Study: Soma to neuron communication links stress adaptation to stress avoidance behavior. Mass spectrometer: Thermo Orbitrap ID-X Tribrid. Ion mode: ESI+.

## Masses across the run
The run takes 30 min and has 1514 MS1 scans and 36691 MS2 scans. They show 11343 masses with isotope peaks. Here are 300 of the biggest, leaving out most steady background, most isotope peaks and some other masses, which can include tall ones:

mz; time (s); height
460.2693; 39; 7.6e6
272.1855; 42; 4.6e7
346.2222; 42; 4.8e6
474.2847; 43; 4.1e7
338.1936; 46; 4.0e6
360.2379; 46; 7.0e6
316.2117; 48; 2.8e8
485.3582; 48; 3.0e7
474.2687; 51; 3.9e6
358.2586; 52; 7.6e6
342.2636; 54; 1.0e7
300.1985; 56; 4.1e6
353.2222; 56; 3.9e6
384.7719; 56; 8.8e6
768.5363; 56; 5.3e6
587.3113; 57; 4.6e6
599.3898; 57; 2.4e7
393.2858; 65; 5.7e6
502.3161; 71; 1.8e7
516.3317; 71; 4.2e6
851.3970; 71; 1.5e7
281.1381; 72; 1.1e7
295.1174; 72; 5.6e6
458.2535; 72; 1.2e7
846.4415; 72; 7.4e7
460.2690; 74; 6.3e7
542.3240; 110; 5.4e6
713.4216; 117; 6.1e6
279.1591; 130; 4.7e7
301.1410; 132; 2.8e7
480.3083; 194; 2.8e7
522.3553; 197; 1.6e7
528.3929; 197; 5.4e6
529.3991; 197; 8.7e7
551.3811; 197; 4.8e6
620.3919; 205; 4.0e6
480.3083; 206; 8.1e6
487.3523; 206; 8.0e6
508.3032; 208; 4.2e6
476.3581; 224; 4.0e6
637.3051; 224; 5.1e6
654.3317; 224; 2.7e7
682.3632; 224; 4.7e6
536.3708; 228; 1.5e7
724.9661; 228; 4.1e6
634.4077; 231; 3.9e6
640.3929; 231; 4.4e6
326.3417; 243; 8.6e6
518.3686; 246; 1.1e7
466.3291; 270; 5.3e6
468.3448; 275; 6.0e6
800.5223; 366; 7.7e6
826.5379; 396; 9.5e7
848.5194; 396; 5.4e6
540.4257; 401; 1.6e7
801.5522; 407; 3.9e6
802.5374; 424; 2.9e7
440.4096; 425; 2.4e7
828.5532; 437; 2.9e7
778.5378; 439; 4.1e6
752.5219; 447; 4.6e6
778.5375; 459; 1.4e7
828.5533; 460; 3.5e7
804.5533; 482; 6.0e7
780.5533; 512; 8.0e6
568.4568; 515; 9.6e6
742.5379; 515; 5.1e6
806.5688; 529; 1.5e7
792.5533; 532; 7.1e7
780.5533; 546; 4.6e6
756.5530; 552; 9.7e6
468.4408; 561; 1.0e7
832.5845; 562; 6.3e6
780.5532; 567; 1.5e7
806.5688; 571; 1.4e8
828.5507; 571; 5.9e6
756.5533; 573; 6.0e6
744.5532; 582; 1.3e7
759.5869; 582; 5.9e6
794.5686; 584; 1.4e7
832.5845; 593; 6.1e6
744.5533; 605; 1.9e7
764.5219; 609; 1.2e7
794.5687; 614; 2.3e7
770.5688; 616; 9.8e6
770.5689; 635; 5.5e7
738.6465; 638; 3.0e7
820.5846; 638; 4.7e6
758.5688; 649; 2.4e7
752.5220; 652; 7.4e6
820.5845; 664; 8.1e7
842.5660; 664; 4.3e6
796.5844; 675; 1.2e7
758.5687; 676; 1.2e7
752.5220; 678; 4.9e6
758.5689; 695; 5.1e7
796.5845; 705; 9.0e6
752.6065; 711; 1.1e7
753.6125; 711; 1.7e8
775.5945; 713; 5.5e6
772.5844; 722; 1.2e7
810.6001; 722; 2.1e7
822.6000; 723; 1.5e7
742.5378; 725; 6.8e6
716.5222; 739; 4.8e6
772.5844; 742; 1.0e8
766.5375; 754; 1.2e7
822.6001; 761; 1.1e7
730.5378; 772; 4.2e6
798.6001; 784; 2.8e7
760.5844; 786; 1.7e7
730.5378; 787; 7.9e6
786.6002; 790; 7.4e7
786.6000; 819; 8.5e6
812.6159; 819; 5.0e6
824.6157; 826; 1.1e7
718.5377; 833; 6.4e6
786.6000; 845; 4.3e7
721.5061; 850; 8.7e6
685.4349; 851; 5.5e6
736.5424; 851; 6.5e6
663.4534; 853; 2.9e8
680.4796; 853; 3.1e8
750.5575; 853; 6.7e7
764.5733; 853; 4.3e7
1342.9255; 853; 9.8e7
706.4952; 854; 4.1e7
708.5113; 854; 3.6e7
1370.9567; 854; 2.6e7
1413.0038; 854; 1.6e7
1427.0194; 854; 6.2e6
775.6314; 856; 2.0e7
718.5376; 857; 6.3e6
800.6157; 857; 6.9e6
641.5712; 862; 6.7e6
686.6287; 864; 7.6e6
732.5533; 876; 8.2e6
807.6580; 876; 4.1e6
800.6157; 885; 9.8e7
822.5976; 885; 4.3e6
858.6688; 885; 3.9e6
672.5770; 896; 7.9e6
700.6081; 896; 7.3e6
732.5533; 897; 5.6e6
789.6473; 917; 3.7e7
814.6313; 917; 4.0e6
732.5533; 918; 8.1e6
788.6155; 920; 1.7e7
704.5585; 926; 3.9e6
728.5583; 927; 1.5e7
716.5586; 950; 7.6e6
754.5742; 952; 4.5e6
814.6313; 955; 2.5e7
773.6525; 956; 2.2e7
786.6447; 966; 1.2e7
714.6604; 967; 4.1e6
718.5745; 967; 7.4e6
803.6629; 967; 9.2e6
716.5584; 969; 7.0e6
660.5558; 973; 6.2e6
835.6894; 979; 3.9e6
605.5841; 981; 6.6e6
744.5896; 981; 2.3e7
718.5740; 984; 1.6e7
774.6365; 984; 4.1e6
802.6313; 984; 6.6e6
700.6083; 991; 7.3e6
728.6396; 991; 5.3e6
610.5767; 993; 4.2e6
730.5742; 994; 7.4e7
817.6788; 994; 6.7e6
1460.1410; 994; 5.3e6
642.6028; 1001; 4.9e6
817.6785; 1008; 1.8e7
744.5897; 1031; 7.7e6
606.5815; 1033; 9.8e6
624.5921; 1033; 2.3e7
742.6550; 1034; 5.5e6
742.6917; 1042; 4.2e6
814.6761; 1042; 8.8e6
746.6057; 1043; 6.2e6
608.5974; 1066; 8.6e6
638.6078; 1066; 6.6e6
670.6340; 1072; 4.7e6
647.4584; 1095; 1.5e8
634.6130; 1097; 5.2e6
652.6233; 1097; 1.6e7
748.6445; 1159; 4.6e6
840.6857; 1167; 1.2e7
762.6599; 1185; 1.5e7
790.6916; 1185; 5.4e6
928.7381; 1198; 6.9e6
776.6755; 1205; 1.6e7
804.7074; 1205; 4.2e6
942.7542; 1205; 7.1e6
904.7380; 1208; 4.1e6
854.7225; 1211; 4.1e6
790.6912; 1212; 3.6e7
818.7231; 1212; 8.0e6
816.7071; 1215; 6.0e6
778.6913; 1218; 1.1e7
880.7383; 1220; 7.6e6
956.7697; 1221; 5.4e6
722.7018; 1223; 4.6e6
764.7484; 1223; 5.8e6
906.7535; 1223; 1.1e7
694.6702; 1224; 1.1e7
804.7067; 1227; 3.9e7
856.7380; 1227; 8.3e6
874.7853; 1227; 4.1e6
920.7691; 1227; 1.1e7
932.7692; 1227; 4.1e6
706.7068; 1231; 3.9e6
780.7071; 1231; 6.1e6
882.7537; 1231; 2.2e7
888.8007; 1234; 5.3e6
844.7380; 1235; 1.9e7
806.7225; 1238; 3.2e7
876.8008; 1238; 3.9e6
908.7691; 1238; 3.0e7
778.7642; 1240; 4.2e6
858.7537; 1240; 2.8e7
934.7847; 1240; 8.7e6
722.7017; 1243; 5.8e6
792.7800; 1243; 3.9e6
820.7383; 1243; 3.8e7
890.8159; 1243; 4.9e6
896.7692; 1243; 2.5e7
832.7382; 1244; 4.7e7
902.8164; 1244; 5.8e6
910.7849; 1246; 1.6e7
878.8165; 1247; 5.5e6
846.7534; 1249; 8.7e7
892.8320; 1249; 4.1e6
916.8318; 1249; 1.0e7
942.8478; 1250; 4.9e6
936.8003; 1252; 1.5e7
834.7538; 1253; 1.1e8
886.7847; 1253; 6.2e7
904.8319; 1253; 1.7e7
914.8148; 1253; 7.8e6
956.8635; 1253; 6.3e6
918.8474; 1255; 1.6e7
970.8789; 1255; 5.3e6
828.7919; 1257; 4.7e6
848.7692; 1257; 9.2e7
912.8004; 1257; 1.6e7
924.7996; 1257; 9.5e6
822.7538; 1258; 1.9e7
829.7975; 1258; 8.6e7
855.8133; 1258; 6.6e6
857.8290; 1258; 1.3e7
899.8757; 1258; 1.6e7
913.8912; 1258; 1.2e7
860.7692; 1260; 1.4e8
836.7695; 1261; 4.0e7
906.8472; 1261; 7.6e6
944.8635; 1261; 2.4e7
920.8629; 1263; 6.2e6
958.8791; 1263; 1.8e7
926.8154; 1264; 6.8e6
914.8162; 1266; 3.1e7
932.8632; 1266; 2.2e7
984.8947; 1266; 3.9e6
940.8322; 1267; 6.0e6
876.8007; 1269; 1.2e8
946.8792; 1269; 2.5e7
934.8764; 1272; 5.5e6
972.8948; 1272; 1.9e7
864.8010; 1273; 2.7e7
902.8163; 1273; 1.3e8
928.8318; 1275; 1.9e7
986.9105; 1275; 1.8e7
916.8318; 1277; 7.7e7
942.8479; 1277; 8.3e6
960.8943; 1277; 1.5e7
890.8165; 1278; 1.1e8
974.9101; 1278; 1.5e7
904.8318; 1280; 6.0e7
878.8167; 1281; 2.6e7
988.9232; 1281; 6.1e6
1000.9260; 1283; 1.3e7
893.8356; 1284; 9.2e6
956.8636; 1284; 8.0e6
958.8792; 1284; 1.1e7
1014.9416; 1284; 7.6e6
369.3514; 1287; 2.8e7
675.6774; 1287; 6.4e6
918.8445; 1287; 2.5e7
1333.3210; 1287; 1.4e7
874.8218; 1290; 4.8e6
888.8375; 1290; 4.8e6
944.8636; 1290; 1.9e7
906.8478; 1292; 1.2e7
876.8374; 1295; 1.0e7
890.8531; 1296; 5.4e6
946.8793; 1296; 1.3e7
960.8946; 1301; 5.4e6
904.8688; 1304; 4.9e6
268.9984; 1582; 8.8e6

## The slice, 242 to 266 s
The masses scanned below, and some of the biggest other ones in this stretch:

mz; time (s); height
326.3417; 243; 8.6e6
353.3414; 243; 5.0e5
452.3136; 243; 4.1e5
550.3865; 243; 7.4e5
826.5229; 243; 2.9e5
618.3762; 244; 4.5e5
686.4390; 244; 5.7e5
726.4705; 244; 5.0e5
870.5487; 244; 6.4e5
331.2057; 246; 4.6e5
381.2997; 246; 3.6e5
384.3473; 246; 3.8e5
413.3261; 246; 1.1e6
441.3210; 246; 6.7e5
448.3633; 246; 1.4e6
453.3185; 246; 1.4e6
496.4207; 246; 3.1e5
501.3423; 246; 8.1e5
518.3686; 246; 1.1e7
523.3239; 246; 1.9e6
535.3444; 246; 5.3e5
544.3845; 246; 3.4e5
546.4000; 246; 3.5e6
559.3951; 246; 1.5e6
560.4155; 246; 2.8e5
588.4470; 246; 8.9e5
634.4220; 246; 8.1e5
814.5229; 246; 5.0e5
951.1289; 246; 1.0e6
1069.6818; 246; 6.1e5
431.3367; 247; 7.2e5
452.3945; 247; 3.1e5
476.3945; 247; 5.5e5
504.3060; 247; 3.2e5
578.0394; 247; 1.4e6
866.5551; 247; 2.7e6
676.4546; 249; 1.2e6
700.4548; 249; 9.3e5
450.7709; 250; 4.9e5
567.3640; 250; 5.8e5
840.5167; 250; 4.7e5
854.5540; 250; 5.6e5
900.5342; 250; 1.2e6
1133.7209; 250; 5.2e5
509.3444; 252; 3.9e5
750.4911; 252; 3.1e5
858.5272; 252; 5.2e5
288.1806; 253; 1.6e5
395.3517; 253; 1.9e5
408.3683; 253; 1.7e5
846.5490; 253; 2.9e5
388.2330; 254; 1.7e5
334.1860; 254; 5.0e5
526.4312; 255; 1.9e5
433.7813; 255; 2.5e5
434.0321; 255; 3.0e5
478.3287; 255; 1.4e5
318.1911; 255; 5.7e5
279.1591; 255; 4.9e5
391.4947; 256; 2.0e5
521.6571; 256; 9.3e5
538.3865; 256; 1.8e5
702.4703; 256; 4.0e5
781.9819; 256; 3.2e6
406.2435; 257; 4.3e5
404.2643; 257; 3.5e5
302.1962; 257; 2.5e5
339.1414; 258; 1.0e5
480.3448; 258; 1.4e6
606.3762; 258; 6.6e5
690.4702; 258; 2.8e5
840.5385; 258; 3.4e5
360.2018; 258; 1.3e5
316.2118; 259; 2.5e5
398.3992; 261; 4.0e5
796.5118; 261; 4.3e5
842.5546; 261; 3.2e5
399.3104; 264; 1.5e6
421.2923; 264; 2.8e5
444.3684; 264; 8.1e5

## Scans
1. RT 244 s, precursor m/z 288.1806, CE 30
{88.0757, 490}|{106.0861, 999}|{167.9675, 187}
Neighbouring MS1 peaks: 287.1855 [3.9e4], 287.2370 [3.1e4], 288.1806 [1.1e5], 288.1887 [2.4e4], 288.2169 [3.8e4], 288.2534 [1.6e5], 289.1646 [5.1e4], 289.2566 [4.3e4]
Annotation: Ion formula probably C14H26NO5+. The spectrum may be mixed.
Annotated peaks:
88.0757: C4H10NO+
106.0861: C4H12NO2+

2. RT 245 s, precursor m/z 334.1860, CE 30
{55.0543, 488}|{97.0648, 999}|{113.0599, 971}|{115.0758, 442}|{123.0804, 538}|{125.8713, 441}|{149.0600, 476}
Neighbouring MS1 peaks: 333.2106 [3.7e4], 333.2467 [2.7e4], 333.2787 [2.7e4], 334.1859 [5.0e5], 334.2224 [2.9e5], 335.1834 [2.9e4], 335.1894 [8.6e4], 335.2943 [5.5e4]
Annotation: C15H28NO7+; most likely C15H24O7 as [M+NH4]+. No structure assigned. A better scan would help confirm this.
Annotated peaks:
55.0543: C4H7+
97.0648: C6H9O+
113.0599: C6H9O2+
115.0758: C6H11O2+
123.0804: C8H11O+
149.0600: C9H9O2+

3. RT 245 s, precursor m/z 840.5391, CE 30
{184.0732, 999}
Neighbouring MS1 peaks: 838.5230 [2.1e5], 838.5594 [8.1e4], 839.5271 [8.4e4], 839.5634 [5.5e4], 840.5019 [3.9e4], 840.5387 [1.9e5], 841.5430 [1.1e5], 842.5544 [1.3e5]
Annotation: Ion formula probably C45H79NO11P+. This ion alone may not settle the call.
Annotated peaks:
184.0732: C5H15NO4P+

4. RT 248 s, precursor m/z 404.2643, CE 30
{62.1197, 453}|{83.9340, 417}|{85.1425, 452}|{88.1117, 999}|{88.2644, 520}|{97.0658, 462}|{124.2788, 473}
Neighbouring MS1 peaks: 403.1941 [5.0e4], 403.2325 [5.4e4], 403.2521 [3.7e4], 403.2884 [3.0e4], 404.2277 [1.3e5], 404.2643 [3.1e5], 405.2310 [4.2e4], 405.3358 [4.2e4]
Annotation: Ion formula probably C20H38NO7+. A better scan would help confirm this. Much of the strong signal is not assigned to this ion.

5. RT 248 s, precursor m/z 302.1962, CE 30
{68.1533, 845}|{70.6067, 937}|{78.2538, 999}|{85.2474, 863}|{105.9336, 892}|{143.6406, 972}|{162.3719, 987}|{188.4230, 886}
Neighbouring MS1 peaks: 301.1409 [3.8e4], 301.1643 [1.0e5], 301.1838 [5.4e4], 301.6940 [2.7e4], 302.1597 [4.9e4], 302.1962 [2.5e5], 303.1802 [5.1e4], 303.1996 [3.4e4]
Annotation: Ion formula probably C15H28NO5+. A better scan would help confirm this. Much of the strong signal is not assigned to this ion.

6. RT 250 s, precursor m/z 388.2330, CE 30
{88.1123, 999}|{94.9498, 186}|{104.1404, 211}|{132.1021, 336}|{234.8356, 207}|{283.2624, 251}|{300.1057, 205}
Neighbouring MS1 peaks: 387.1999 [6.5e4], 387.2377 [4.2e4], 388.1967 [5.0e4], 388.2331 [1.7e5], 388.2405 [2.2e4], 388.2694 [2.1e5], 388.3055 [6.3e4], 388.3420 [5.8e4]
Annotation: Small ions: 132.1021 C6H14NO2+, 88.1123 C5H14N+. The spectrum may be mixed.

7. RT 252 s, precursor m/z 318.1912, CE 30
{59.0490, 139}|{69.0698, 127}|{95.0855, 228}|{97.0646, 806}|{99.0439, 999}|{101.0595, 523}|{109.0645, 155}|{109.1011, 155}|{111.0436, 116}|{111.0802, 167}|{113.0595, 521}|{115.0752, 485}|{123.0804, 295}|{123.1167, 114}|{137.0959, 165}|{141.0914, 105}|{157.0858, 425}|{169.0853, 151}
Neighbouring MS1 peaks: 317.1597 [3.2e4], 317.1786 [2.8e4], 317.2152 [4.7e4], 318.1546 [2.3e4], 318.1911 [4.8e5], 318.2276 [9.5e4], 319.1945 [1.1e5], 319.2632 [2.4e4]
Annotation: C15H28NO6+; most likely C15H24O6 as [M+NH4]+. No structure assigned.
Annotated peaks:
59.0490: C3H7O+
69.0698: C5H9+
95.0855: C7H11+
97.0646: C6H9O+
99.0439: C5H7O2+
101.0595: C5H9O2+
109.0645: C7H9O+
109.1011: C8H13+
111.0436: C6H7O2+
111.0802: C7H11O+
113.0595: C6H9O2+
115.0752: C6H11O2+
123.0804: C8H11O+
123.1167: C9H15+
137.0959: C9H13O+
141.0914: C8H13O2+
157.0858: C8H13O3+
169.0853: C9H13O3+

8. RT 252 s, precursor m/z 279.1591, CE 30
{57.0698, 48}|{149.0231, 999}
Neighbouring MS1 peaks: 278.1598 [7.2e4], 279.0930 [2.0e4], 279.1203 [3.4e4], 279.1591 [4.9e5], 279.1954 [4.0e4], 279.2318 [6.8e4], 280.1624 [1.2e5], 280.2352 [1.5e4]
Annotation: C16H23O4+; most likely C16H22O4 as [M+H]+. No structure assigned. Likely class: Benzene and substituted derivatives.
Annotated peaks:
57.0698: C4H9+
149.0231: C8H5O3+

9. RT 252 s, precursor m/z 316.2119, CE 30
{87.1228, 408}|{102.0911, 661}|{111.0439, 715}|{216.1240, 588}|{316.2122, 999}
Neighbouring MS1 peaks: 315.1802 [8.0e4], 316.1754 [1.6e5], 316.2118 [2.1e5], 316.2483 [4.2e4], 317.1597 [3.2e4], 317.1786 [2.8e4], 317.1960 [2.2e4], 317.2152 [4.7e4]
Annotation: Ion formula probably C16H30NO5+. A better scan would help confirm this.
Annotated peaks:
102.0911: C5H12NO+
111.0439: C6H7O2+
316.2122: C16H30NO5+ precursor

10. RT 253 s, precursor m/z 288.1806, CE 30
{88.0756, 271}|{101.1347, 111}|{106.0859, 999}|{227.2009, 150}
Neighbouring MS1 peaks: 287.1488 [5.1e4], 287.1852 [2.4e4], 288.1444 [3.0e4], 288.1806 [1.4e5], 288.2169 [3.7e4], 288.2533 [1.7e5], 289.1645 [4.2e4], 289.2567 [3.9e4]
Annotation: Ion formula probably C14H26NO5+. A better scan would help confirm this. The spectrum may be mixed.
Annotated peaks:
88.0756: C4H10NO+
106.0859: C4H12NO2+

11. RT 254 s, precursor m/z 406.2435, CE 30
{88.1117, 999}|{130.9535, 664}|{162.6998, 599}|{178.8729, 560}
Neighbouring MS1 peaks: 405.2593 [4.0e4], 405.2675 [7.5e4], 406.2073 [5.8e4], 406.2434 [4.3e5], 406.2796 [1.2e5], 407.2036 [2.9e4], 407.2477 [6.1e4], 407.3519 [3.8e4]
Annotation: Ion formula probably C19H36NO8+. A better scan would help confirm this. Much of the strong signal is not assigned to this ion.

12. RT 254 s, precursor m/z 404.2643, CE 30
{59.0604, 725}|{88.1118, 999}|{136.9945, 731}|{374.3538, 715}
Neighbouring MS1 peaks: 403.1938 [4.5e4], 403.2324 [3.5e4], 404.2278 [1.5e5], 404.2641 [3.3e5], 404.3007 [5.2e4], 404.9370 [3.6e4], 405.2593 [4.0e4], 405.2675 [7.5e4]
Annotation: Ion formula probably C20H38NO7+. A better scan would help confirm this.
Annotated peaks:
88.1118: C5H14N+

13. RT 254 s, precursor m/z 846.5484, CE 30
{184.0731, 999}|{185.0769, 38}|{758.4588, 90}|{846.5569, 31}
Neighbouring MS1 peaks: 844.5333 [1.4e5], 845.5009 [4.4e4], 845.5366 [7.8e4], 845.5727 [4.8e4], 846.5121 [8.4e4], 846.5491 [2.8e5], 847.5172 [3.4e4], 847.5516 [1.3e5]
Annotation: Ion formula probably C44H81NO12P+.
Annotated peaks:
184.0731: C5H15NO4P+
758.4588: C39H69NO11P+ loss of C5H12O
846.5569: C44H81NO12P+ precursor

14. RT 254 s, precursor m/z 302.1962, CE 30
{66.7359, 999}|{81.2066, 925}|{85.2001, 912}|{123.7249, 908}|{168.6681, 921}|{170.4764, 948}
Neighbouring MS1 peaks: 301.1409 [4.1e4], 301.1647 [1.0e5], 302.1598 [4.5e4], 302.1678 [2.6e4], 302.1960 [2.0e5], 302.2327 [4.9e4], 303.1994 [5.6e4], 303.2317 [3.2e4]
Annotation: Ion formula probably C15H28NO5+. A better scan would help confirm this. Much of the strong signal is not assigned to this ion.

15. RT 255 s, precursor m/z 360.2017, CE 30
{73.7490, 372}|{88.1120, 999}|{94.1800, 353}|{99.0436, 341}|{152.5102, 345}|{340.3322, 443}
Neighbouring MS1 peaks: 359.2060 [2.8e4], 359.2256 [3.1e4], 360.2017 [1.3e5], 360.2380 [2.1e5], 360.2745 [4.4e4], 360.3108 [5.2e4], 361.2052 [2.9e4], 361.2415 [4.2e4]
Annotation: Ion formula probably C17H30NO7+. This ion alone may not settle the call. Much of the strong signal is not assigned to this ion. The spectrum may be mixed.

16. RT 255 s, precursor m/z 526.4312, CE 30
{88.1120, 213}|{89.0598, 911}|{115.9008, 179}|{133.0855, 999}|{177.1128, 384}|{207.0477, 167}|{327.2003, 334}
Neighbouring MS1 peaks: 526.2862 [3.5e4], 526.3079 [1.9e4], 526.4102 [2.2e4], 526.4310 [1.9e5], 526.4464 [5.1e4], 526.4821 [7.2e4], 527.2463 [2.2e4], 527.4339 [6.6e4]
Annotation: Ion formula C27H60NO8+; adduct and structure open. Likely class: Organooxygen compounds.
Annotated peaks:
327.2003: C14H31O8+

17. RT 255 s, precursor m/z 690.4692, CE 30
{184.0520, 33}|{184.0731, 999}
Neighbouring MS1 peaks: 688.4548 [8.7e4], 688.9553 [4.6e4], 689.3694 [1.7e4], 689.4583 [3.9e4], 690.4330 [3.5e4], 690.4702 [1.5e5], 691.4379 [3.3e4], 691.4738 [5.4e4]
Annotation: Tentatively the lipid PC 28:2;O (C36H68NO9P, [M+H]+).
Annotated peaks:
184.0731: C5H15NO4P+

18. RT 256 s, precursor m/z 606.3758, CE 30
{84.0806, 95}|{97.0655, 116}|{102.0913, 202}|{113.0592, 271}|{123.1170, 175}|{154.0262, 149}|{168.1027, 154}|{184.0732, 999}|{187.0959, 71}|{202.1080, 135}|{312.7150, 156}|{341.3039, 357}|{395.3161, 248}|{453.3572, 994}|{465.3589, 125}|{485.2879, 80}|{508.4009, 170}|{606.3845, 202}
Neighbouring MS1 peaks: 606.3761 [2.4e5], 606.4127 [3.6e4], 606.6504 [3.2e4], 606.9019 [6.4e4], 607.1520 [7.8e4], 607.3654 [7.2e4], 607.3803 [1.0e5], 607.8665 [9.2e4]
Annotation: Ion formula probably C30H57NO9P+. The call may need more than this one scan. The spectrum may be mixed.
Annotated peaks:
84.0806: C5H10N+
97.0655: C6H9O+
102.0913: C5H12NO+
113.0592: C6H9O2+
123.1170: C9H15+
154.0262: C3H9NO4P+
184.0732: C5H15NO4P+
187.0959: C9H15O4+
202.1080: C9H16NO4+
341.3039: C21H41O3+
453.3572: C27H49O5+
485.2879: C22H46O9P+

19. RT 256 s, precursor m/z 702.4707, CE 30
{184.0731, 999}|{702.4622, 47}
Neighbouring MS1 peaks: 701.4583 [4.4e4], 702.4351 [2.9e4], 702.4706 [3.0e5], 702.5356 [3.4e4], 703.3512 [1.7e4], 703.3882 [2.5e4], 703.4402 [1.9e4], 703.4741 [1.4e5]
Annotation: Ion formula probably C37H69NO9P+.
Annotated peaks:
184.0731: C5H15NO4P+
702.4622: C37H69NO9P+ precursor

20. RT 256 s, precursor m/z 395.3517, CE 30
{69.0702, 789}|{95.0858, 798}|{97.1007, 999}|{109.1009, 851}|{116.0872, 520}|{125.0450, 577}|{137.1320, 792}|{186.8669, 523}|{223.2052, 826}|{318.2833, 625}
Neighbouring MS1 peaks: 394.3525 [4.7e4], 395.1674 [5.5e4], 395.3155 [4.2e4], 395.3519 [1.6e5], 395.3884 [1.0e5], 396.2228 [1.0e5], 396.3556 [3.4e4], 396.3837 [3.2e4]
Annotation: Ion formula probably C25H47O3+. The spectrum may be mixed.
Annotated peaks:
69.0702: C5H9+
95.0858: C7H11+
97.1007: C7H13+
109.1009: C8H13+
137.1320: C10H17+
223.2052: C15H27O+

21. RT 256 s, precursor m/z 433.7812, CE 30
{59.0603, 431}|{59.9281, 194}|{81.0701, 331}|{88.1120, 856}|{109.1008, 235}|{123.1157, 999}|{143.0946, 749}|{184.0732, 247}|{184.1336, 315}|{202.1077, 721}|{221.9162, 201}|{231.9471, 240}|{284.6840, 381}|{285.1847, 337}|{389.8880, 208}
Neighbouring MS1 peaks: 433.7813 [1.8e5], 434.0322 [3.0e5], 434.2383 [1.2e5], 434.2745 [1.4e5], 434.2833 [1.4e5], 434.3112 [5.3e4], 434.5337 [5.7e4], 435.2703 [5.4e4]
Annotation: Small ions: 109.1008 C8H13+, 88.1120 C5H14N+, 81.0701 C6H9+, 59.0603 C2H7N2+. The spectrum may be mixed.

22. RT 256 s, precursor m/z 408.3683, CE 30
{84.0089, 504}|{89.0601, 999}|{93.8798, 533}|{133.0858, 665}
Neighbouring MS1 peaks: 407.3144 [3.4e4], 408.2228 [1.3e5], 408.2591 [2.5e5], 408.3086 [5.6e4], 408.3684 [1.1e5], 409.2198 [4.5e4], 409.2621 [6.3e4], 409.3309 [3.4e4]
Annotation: C22H50NO5+; most likely C22H46O5 as [M+NH4]+. No structure assigned. Likely class: Organooxygen compounds. A better scan would help confirm this. The spectrum may be mixed.
Structure candidates for C22H46O5 [M+NH4]+, most likely first:
2-[2-[2-(2-tetradecoxyethoxy)ethoxy]ethoxy]ethanol, CCCCCCCCCCCCCCOCCOCCOCCOCCO 0.24
other 0.76

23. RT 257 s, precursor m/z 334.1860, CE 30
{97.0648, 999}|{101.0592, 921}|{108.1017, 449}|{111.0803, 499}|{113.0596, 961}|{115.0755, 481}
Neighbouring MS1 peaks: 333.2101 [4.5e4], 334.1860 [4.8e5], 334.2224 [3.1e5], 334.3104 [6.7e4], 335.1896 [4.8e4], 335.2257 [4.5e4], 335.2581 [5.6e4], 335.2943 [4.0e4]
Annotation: Ion formula C15H28NO7+; adduct and structure open.
Annotated peaks:
97.0648: C6H9O+
101.0592: C5H9O2+
111.0803: C7H11O+
113.0596: C6H9O2+
115.0755: C6H11O2+

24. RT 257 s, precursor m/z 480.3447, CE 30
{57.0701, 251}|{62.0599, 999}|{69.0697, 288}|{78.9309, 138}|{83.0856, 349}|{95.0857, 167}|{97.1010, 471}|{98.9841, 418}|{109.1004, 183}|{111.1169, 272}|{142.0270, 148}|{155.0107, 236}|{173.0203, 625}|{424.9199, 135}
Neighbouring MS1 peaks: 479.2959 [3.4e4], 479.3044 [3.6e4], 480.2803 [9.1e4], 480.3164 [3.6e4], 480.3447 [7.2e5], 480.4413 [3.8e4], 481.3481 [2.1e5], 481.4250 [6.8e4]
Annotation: Probably LPE O-19:1, C24H50NO6P, as [M+H]+.
Annotated peaks:
57.0701: C4H9+
62.0599: C2H8NO+
69.0697: C5H9+
83.0856: C6H11+
95.0857: C7H11+
97.1010: C7H13+
98.9841: H4O4P+
109.1004: C8H13+
111.1169: C8H15+
142.0270: C2H9NO4P+
155.0107: C3H8O5P+
173.0203: C3H10O6P+

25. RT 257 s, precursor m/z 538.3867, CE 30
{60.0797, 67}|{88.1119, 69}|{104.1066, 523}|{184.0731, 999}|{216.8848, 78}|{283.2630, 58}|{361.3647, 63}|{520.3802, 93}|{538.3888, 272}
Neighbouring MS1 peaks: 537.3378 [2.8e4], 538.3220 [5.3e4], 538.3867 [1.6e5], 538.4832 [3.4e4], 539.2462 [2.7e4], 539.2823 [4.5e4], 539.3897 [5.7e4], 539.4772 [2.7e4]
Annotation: lysophosphatidylcholine; LPC 19:0; C27H56NO7P; [M+H]+. Branching and the place of the chain on the backbone are not determined.
Annotated peaks:
60.0797: C3H10N+
88.1119: C5H14N+
104.1066: C5H14NO+
184.0731: C5H15NO4P+
283.2630: C18H35O2+
538.3888: C27H57NO7P+ precursor

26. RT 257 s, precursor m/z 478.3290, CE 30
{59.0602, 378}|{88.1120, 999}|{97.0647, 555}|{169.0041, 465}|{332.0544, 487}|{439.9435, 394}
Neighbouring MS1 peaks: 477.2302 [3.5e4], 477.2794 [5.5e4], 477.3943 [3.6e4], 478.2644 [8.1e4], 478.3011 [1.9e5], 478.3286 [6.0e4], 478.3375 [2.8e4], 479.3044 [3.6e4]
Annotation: Probably LPE O-19:2, C24H48NO6P, as [M+H]+. A better scan would help confirm this. The spectrum may be mixed.
Annotated peaks:
88.1120: C5H14N+
97.0647: C6H9O+
169.0041: C7H6O3P+

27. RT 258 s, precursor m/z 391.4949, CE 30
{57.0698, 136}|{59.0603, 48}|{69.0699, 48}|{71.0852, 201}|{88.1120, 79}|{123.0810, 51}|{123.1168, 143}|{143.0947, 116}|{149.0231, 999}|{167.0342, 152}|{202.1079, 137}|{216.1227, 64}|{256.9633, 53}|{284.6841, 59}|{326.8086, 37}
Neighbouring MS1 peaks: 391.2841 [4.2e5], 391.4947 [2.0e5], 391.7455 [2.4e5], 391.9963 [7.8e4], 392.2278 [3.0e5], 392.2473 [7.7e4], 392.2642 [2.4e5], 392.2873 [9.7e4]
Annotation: Small ions: 123.1168 C9H15+, 88.1120 C5H14N+, 71.0852 C5H11+, 57.0698 C4H9+. The spectrum may be mixed.

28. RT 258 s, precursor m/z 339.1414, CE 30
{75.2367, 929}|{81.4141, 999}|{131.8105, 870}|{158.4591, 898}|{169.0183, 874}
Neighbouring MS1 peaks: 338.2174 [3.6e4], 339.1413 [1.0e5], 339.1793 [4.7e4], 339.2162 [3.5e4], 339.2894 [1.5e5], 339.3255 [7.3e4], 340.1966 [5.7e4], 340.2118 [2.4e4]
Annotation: Ion formula C15H24NaO7+; adduct and structure open. This ion alone may not settle the call. Much of the strong signal is not assigned to this ion. The spectrum may be mixed.

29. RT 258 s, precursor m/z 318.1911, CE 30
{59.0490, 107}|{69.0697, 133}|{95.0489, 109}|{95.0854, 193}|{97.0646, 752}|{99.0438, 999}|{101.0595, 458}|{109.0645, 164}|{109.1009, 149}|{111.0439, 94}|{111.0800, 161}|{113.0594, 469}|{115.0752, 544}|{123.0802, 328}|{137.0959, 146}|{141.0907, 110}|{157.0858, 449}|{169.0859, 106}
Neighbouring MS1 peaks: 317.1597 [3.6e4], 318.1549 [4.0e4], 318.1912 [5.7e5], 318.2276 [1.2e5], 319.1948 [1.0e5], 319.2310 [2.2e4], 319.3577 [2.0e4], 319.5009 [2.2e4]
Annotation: Ion formula C15H28NO6+; adduct and structure open.
Annotated peaks:
59.0490: C3H7O+
69.0697: C5H9+
95.0489: C6H7O+
95.0854: C7H11+
97.0646: C6H9O+
99.0438: C5H7O2+
101.0595: C5H9O2+
109.0645: C7H9O+
109.1009: C8H13+
111.0439: C6H7O2+
111.0800: C7H11O+
113.0594: C6H9O2+
115.0752: C6H11O2+
123.0802: C8H11O+
137.0959: C9H13O+
141.0907: C8H13O2+
157.0858: C8H13O3+
169.0859: C9H13O3+

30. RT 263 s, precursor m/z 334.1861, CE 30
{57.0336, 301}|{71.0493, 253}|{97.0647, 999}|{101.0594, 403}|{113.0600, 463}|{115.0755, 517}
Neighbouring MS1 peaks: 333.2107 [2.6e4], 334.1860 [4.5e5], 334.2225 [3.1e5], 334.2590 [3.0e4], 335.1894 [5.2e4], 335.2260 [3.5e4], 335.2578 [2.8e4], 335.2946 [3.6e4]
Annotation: Ion formula C15H28NO7+; adduct and structure open.
Annotated peaks:
57.0336: C3H5O+
71.0493: C4H7O+
97.0647: C6H9O+
101.0594: C5H9O2+
113.0600: C6H9O2+
115.0755: C6H11O2+

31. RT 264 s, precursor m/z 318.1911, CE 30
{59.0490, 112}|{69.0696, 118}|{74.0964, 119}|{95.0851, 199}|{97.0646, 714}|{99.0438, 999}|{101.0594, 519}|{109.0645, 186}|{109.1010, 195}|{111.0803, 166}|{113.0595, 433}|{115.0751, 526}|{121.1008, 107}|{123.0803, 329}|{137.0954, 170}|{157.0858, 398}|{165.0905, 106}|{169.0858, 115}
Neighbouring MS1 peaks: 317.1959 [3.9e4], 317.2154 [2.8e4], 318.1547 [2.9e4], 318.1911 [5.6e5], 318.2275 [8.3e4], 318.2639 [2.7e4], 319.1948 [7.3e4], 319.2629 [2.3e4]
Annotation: Ion formula C15H28NO6+; adduct and structure open.
Annotated peaks:
59.0490: C3H7O+
69.0696: C5H9+
95.0851: C7H11+
97.0646: C6H9O+
99.0438: C5H7O2+
101.0594: C5H9O2+
109.0645: C7H9O+
109.1010: C8H13+
111.0803: C7H11O+
113.0595: C6H9O2+
115.0751: C6H11O2+
121.1008: C9H13+
123.0803: C8H11O+
137.0954: C9H13O+
157.0858: C8H13O3+
165.0905: C10H13O2+
169.0858: C9H13O3+

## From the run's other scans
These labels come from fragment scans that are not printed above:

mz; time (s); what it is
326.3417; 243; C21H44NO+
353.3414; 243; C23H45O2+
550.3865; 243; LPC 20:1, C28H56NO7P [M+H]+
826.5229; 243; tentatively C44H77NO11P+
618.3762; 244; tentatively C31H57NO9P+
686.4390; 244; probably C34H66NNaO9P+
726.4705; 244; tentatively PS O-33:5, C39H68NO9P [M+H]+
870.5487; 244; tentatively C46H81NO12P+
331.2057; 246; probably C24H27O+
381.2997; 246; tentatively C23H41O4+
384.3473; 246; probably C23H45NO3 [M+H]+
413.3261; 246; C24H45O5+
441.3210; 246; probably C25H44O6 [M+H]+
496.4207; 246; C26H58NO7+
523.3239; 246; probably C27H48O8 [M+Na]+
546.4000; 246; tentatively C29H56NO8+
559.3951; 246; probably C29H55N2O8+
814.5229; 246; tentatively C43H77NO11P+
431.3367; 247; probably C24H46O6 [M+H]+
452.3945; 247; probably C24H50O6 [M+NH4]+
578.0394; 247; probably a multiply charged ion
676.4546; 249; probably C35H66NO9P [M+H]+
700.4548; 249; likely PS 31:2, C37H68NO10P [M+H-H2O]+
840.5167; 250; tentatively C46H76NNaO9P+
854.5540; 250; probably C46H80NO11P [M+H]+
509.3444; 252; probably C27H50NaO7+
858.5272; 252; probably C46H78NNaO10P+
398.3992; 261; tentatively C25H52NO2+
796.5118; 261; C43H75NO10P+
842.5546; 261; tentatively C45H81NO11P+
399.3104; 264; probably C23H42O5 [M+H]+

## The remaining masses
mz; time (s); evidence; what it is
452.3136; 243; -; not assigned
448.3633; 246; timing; probably [M+NH4]+ of the molecule that gives 431.3367 (C24H46O6)
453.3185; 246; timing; probably [M+Na]+ of the molecule that gives 431.3367 (C24H46O6)
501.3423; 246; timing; probably [M+H]+ of the molecule that gives 523.3239 (C27H48O8)
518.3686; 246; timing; probably [M+NH4]+ of the molecule that gives 523.3239 (C27H48O8)
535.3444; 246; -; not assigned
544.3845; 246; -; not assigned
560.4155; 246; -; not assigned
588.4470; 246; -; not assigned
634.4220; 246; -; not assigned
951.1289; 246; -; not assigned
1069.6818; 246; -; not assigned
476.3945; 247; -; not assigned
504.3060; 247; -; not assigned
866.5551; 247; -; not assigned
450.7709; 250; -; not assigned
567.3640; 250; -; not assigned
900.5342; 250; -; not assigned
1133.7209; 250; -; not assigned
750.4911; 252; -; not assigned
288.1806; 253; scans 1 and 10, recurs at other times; tentatively C14H26NO5+ (the spectrum may be mixed) (perhaps background, or a peak's tail)
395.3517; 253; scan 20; tentatively C25H47O3+ (the spectrum may be mixed)
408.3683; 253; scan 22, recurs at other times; probably C22H46O5 [M+NH4]+ (the spectrum may be mixed) (perhaps background, or a peak's tail)
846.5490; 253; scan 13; tentatively C44H81NO12P+
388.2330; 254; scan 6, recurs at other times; not assigned (perhaps background, or a peak's tail)
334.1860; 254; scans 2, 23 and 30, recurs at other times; probably C15H24O7 [M+NH4]+ (perhaps background, or a peak's tail)
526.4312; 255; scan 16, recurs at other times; C27H60NO8+ (perhaps background, or a peak's tail)
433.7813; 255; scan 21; not assigned
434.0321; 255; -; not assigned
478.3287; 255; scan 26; likely LPE O-19:2, C24H48NO6P [M+H]+ (the spectrum may be mixed)
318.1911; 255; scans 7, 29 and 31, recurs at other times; probably C15H24O6 [M+NH4]+ (perhaps background, or a peak's tail)
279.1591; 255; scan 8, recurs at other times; probably C16H22O4 [M+H]+ (perhaps background, or a peak's tail)
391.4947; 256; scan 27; not assigned
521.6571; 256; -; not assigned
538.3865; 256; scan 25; LPC 19:0, C27H56NO7P [M+H]+
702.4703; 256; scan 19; tentatively C37H69NO9P+
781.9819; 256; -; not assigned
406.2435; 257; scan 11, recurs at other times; tentatively C19H36NO8+ (the spectrum may be mixed) (perhaps background, or a peak's tail)
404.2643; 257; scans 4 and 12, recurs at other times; tentatively C20H38NO7+ (the spectrum may be mixed) (perhaps background, or a peak's tail)
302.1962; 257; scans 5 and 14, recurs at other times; tentatively C15H28NO5+ (the spectrum may be mixed) (perhaps background, or a peak's tail)
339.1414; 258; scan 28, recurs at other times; probably C15H24NaO7+ (the spectrum may be mixed) (perhaps background, or a peak's tail)
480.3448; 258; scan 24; likely LPE O-19:1, C24H50NO6P [M+H]+
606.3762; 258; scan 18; tentatively C30H57NO9P+ (the spectrum may be mixed)
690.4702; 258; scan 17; tentatively PC 28:2;O, C36H68NO9P [M+H]+
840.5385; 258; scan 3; tentatively C45H79NO11P+
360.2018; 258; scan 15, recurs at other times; tentatively C17H30NO7+ (the spectrum may be mixed) (perhaps background, or a peak's tail)
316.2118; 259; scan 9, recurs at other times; tentatively C16H30NO5+ (perhaps background, or a peak's tail)
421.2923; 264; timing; probably [M+Na]+ of the molecule that gives 399.3104 (C23H42O5)
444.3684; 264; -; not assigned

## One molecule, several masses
- At 246 s, 3 masses probably come from one molecule, C27H48O8: 523.3239 [M+Na]+, 501.3423 [M+H]+ and 518.3686 [M+NH4]+.
- At 247 s, 3 masses probably come from one molecule, C24H46O6: 431.3367 [M+H]+, 453.3185 [M+Na]+ and 448.3633 [M+NH4]+.
- At 264 s, 2 masses probably come from one molecule, C23H42O5: 399.3104 [M+H]+ and 421.2923 [M+Na]+.